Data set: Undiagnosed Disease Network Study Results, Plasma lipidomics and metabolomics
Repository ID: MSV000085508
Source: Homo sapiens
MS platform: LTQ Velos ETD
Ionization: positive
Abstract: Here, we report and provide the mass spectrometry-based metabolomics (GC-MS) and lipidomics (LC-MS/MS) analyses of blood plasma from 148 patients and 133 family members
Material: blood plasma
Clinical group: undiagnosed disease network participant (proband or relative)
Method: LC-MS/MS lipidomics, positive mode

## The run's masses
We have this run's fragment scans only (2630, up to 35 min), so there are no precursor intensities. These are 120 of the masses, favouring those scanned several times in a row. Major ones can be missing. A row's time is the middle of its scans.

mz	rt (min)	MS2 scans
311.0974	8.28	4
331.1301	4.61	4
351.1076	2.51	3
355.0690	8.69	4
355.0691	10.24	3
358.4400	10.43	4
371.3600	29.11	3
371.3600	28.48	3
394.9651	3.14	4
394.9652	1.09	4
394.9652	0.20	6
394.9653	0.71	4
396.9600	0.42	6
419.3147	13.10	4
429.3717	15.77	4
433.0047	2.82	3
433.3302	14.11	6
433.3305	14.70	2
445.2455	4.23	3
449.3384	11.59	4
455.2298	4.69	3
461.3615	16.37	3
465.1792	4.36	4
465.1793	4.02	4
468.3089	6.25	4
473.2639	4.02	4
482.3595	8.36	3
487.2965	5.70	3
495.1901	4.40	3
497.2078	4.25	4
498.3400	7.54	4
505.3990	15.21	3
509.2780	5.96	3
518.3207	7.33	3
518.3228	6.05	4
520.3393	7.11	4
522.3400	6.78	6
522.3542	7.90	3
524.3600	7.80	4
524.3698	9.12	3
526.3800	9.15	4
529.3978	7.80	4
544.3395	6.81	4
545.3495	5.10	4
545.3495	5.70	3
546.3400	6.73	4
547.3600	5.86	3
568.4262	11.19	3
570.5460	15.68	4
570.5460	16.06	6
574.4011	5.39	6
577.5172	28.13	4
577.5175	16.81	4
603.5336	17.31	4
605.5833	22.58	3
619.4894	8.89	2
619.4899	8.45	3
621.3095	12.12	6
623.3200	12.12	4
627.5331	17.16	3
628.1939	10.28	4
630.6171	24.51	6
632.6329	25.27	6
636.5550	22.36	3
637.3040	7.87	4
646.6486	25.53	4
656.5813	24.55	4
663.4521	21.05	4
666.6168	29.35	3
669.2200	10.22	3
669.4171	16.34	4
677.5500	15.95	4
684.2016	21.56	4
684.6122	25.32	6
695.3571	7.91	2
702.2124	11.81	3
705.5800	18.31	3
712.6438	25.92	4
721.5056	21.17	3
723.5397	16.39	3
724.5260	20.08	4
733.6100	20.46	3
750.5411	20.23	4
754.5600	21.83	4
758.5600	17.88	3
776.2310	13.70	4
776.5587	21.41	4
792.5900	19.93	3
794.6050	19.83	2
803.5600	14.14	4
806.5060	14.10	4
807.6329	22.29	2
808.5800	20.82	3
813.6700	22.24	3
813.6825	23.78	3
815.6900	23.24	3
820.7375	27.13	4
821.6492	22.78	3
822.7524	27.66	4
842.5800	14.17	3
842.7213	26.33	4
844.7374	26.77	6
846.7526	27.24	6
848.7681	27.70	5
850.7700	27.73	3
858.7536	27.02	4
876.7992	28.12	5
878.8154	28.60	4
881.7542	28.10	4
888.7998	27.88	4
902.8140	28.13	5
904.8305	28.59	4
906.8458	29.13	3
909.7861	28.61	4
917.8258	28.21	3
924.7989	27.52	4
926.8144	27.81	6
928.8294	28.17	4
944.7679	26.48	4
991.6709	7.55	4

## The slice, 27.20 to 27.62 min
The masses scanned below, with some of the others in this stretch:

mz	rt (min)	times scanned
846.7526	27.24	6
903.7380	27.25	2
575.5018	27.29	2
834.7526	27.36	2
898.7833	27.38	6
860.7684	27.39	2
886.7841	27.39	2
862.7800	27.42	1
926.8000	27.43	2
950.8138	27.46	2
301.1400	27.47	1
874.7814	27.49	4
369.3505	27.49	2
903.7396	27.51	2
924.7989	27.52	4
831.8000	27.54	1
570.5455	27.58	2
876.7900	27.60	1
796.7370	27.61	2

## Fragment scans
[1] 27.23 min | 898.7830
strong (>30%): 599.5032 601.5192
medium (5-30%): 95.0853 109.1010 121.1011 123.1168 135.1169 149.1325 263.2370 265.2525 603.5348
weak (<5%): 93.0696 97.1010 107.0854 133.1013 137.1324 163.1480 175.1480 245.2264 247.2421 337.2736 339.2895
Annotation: Lipid: TG 54:5 (C57H100O6, [M+NH4]+).
Peaks:
m/z 93.0696 C7H9+
m/z 95.0853 C7H11+
m/z 97.1010 C7H13+
m/z 107.0854 C8H11+
m/z 109.1010 C8H13+
m/z 121.1011 C9H13+
m/z 123.1168 C9H15+
m/z 133.1013 C10H13+
m/z 135.1169 C10H15+
m/z 137.1324 C10H17+
m/z 149.1325 C11H17+
m/z 175.1480 C13H19+
m/z 245.2264 C18H29+
m/z 263.2370 C18H31O+
m/z 265.2525 C18H33O+
m/z 337.2736 C21H37O3+
m/z 339.2895 C21H39O3+
m/z 599.5032 C39H67O4+
m/z 601.5192 C39H69O4+
m/z 603.5348 C39H71O4+

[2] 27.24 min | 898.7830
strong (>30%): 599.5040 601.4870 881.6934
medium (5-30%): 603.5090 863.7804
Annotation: Best ion formula, uncertain: C57H104NO6+.

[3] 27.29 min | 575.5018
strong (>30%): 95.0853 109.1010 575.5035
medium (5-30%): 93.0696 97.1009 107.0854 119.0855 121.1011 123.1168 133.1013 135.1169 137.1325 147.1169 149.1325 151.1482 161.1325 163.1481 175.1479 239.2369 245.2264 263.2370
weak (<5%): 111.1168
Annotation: The ion is C37H67O4+. Class: Glycerolipids.
Peaks:
m/z 93.0696 C7H9+
m/z 95.0853 C7H11+
m/z 97.1009 C7H13+
m/z 107.0854 C8H11+
m/z 109.1010 C8H13+
m/z 111.1168 C8H15+
m/z 119.0855 C9H11+
m/z 121.1011 C9H13+
m/z 123.1168 C9H15+
m/z 133.1013 C10H13+
m/z 135.1169 C10H15+
m/z 137.1325 C10H17+
m/z 147.1169 C11H15+
m/z 149.1325 C11H17+
m/z 151.1482 C11H19+
m/z 161.1325 C12H17+
m/z 163.1481 C12H19+
m/z 175.1479 C13H19+
m/z 239.2369 C16H31O+
m/z 245.2264 C18H29+
m/z 263.2370 C18H31O+
m/z 575.5035 C37H67O4+ precursor

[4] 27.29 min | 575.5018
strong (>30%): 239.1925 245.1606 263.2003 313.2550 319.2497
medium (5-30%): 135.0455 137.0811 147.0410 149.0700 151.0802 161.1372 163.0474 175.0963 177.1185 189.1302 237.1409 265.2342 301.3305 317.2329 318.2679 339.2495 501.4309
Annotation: The ion is C37H67O4+. A better scan would help confirm this. Some main peaks are unassigned, so the spectrum may be mixed.

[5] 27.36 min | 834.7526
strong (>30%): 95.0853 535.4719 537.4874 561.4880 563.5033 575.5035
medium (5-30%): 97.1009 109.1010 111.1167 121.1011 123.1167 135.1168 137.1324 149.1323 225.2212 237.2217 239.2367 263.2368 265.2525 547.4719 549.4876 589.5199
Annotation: Lipid: TG 49:2 (C52H96O6, [M+NH4]+).
Peaks:
m/z 95.0853 C7H11+
m/z 97.1009 C7H13+
m/z 109.1010 C8H13+
m/z 111.1167 C8H15+
m/z 121.1011 C9H13+
m/z 123.1167 C9H15+
m/z 135.1168 C10H15+
m/z 137.1324 C10H17+
m/z 149.1323 C11H17+
m/z 225.2212 C15H29O+
m/z 237.2217 C16H29O+
m/z 239.2367 C16H31O+
m/z 263.2368 C18H31O+
m/z 265.2525 C18H33O+
m/z 535.4719 C34H63O4+
m/z 537.4874 C34H65O4+
m/z 547.4719 C35H63O4+
m/z 549.4876 C35H65O4+
m/z 561.4880 C36H65O4+
m/z 563.5033 C36H67O4+
m/z 575.5035 C37H67O4+
m/z 589.5199 C38H69O4+

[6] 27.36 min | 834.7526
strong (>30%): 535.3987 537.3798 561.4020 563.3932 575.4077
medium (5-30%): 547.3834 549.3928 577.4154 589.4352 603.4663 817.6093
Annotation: Best ion formula, uncertain: C52H100NO6+. A better scan would help confirm this. Some main peaks are unassigned, so the spectrum may be mixed.

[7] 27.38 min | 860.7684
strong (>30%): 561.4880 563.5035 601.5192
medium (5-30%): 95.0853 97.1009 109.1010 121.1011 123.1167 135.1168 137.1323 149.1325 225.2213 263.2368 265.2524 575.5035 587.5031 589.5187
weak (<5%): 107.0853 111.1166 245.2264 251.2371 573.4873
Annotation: Level 3: TG 51:3 | C54H98O6 | [M+NH4]+. Sum composition; the individual chains are not resolved.
Peaks:
m/z 95.0853 C7H11+
m/z 97.1009 C7H13+
m/z 107.0853 C8H11+
m/z 109.1010 C8H13+
m/z 111.1166 C8H15+
m/z 121.1011 C9H13+
m/z 123.1167 C9H15+
m/z 135.1168 C10H15+
m/z 137.1323 C10H17+
m/z 149.1325 C11H17+
m/z 225.2213 C15H29O+
m/z 245.2264 C18H29+
m/z 251.2371 C17H31O+
m/z 263.2368 C18H31O+
m/z 265.2524 C18H33O+
m/z 561.4880 C36H65O4+
m/z 563.5035 C36H67O4+
m/z 573.4873 C37H65O4+
m/z 575.5035 C37H67O4+
m/z 587.5031 C38H67O4+
m/z 589.5187 C38H69O4+
m/z 601.5192 C39H69O4+

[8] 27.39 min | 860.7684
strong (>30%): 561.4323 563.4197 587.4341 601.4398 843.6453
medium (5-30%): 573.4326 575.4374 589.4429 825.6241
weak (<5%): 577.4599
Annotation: The ion is C54H102NO6+. A better scan would help confirm this. Some main peaks are unassigned, so the spectrum may be mixed.

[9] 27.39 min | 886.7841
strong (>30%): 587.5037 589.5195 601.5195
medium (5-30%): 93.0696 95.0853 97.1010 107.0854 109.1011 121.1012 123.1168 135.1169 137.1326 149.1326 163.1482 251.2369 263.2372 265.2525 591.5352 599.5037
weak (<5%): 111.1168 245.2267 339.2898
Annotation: [M+NH4]+ of TG 53:4, C56H100O6 (rule-based lipid annotation).
Peaks:
m/z 93.0696 C7H9+
m/z 95.0853 C7H11+
m/z 97.1010 C7H13+
m/z 107.0854 C8H11+
m/z 109.1011 C8H13+
m/z 111.1168 C8H15+
m/z 121.1012 C9H13+
m/z 123.1168 C9H15+
m/z 135.1169 C10H15+
m/z 137.1326 C10H17+
m/z 149.1326 C11H17+
m/z 163.1482 C12H19+
m/z 245.2267 C18H29+
m/z 251.2369 C17H31O+
m/z 263.2372 C18H31O+
m/z 265.2525 C18H33O+
m/z 339.2898 C21H39O3+
m/z 587.5037 C38H67O4+
m/z 589.5195 C38H69O4+
m/z 591.5352 C38H71O4+
m/z 599.5037 C39H67O4+
m/z 601.5195 C39H69O4+

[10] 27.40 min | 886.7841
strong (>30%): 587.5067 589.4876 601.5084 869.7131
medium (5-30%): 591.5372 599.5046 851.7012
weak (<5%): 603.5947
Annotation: Level 3: TG 53:4 | C56H100O6 | [M+NH4]+.
Peaks:
m/z 599.5046 C39H67O4+

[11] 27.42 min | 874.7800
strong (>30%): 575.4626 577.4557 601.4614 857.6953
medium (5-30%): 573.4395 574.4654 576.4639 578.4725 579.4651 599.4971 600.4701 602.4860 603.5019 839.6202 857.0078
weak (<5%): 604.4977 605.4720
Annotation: Best ion formula, uncertain: C55H104NO6+. A better scan would help confirm this. Some main peaks are unassigned, so the spectrum may be mixed.

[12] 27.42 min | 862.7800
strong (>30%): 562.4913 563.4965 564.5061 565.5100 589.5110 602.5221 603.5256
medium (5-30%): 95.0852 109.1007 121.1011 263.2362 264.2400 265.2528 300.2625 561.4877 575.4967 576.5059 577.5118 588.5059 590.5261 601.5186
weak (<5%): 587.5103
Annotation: Small ions: 121.1011 C9H13+, 109.1007 C8H13+, 95.0852 C7H11+.

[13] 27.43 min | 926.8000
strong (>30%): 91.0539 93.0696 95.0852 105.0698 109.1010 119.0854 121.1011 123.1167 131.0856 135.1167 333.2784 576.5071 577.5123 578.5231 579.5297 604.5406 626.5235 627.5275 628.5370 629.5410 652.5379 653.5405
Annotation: Small ions: 135.1167 C10H15+, 131.0856 C10H11+, 123.1167 C9H15+, 121.1011 C9H13+, 119.0854 C9H11+, 109.1010 C8H13+, 105.0698 C8H9+, 95.0852 C7H11+, 93.0696 C7H9+, 91.0539 C7H7+.

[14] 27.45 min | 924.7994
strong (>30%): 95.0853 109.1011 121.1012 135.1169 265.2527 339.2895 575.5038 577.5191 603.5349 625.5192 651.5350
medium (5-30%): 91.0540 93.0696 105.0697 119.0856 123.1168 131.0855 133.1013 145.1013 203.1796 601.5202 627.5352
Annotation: Lipid: TG 56:6 (C59H102O6, [M+NH4]+).
Peaks:
m/z 91.0540 C7H7+
m/z 93.0696 C7H9+
m/z 95.0853 C7H11+
m/z 105.0697 C8H9+
m/z 109.1011 C8H13+
m/z 119.0856 C9H11+
m/z 121.1012 C9H13+
m/z 123.1168 C9H15+
m/z 131.0855 C10H11+
m/z 133.1013 C10H13+
m/z 135.1169 C10H15+
m/z 145.1013 C11H13+
m/z 203.1796 C15H23+
m/z 265.2527 C18H33O+
m/z 339.2895 C21H39O3+
m/z 575.5038 C37H67O4+
m/z 577.5191 C37H69O4+
m/z 601.5202 C39H69O4+
m/z 603.5349 C39H71O4+
m/z 625.5192 C41H69O4+
m/z 627.5352 C41H71O4+
m/z 651.5350 C43H71O4+

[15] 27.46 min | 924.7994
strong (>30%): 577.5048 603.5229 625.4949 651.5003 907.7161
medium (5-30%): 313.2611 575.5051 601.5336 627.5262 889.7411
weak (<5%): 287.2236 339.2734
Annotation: The ion is C59H106NO6+. Some main peaks are unassigned, so the spectrum may be mixed.

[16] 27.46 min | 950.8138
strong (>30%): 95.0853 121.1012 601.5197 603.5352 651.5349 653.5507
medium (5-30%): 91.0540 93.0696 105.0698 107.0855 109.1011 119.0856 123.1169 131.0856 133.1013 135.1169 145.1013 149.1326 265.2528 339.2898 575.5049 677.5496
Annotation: The ion is C61H108NO6+. Class: Glycerolipids.
Peaks:
m/z 91.0540 C7H7+
m/z 93.0696 C7H9+
m/z 95.0853 C7H11+
m/z 105.0698 C8H9+
m/z 107.0855 C8H11+
m/z 109.1011 C8H13+
m/z 119.0856 C9H11+
m/z 121.1012 C9H13+
m/z 123.1169 C9H15+
m/z 131.0856 C10H11+
m/z 133.1013 C10H13+
m/z 135.1169 C10H15+
m/z 145.1013 C11H13+
m/z 149.1326 C11H17+
m/z 265.2528 C18H33O+
m/z 339.2898 C21H39O3+
m/z 601.5197 C39H69O4+
m/z 603.5352 C39H71O4+
m/z 651.5349 C43H71O4+
m/z 653.5507 C43H73O4+
m/z 677.5496 C45H73O4+

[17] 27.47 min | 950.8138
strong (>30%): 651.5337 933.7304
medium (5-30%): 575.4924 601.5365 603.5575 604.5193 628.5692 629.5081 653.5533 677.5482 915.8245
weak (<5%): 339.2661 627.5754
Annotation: The ion is C61H108NO6+.

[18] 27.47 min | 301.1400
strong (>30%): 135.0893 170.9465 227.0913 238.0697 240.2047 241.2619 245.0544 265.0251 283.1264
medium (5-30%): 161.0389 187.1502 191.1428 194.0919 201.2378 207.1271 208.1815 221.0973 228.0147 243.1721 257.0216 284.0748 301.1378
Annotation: The ion is C16H22NaO4+. This ion alone may not settle the call. Some main peaks are unassigned, so the spectrum may be mixed.

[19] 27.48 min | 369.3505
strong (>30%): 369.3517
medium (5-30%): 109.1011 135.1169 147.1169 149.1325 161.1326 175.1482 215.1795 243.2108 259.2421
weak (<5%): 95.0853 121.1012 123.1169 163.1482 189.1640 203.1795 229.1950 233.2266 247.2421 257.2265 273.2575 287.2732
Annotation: The ion is C27H45+. Class: Steroids and steroid derivatives.
Peaks:
m/z 95.0853 C7H11+
m/z 109.1011 C8H13+
m/z 121.1012 C9H13+
m/z 123.1169 C9H15+
m/z 135.1169 C10H15+
m/z 147.1169 C11H15+
m/z 149.1325 C11H17+
m/z 161.1326 C12H17+
m/z 163.1482 C12H19+
m/z 175.1482 C13H19+
m/z 189.1640 C14H21+
m/z 203.1795 C15H23+
m/z 215.1795 C16H23+
m/z 229.1950 C17H25+
m/z 233.2266 C17H29+
m/z 243.2108 C18H27+
m/z 247.2421 C18H31+
m/z 257.2265 C19H29+
m/z 259.2421 C19H31+
m/z 273.2575 C20H33+ loss of C7H12
m/z 287.2732 C21H35+ loss of C6H10
m/z 369.3517 C27H45+ precursor

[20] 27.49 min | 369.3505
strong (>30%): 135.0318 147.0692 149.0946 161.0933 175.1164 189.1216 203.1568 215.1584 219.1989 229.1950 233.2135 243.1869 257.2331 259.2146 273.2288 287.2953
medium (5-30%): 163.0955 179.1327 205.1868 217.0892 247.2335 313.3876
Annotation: The ion is C27H45+. A better scan would help confirm this. Some main peaks are unassigned, so the spectrum may be mixed.

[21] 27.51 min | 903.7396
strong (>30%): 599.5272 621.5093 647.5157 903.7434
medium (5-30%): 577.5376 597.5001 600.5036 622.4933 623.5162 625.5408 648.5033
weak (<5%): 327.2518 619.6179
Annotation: The ion is C57H100NaO6+. A better scan would help confirm this.

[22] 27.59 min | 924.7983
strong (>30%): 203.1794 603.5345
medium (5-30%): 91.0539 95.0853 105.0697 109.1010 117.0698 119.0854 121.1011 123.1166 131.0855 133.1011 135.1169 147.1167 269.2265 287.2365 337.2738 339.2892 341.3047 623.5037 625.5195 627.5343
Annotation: [M+NH4]+ of TG 56:6, C59H102O6 (rule-based lipid annotation).
Peaks:
m/z 91.0539 C7H7+
m/z 95.0853 C7H11+
m/z 105.0697 C8H9+
m/z 109.1010 C8H13+
m/z 117.0698 C9H9+
m/z 119.0854 C9H11+
m/z 121.1011 C9H13+
m/z 123.1166 C9H15+
m/z 131.0855 C10H11+
m/z 133.1011 C10H13+
m/z 135.1169 C10H15+
m/z 147.1167 C11H15+
m/z 203.1794 C15H23+
m/z 269.2265 C20H29+
m/z 287.2365 C20H31O+
m/z 337.2738 C21H37O3+
m/z 339.2892 C21H39O3+
m/z 341.3047 C21H41O3+
m/z 603.5345 C39H71O4+
m/z 623.5037 C41H67O4+
m/z 625.5195 C41H69O4+
m/z 627.5343 C41H71O4+

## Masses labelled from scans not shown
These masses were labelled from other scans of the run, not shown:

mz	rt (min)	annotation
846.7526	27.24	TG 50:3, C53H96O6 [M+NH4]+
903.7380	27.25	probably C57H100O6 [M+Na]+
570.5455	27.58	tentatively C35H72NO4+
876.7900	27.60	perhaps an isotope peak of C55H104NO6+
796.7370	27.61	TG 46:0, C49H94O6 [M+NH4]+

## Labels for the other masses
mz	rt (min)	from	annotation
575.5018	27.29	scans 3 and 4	C37H67O4+
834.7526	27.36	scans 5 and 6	TG 49:2, C52H96O6 [M+NH4]+
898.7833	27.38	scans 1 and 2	TG 54:5, C57H100O6 [M+NH4]+
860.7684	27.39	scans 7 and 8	TG 51:3, C54H98O6 [M+NH4]+
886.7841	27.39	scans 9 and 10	TG 53:4, C56H100O6 [M+NH4]+
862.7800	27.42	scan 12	unknown
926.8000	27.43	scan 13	unknown
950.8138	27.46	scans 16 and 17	C61H108NO6+
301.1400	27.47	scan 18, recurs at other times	probably C16H22NaO4+ (the spectrum may be mixed) (perhaps background, or a peak's tail)
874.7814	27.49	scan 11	tentatively C55H104NO6+ (the spectrum may be mixed)
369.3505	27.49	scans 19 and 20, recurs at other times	C27H45+ (perhaps background, or a peak's tail)
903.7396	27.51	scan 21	probably C57H100NaO6+
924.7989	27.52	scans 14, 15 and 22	TG 56:6, C59H102O6 [M+NH4]+
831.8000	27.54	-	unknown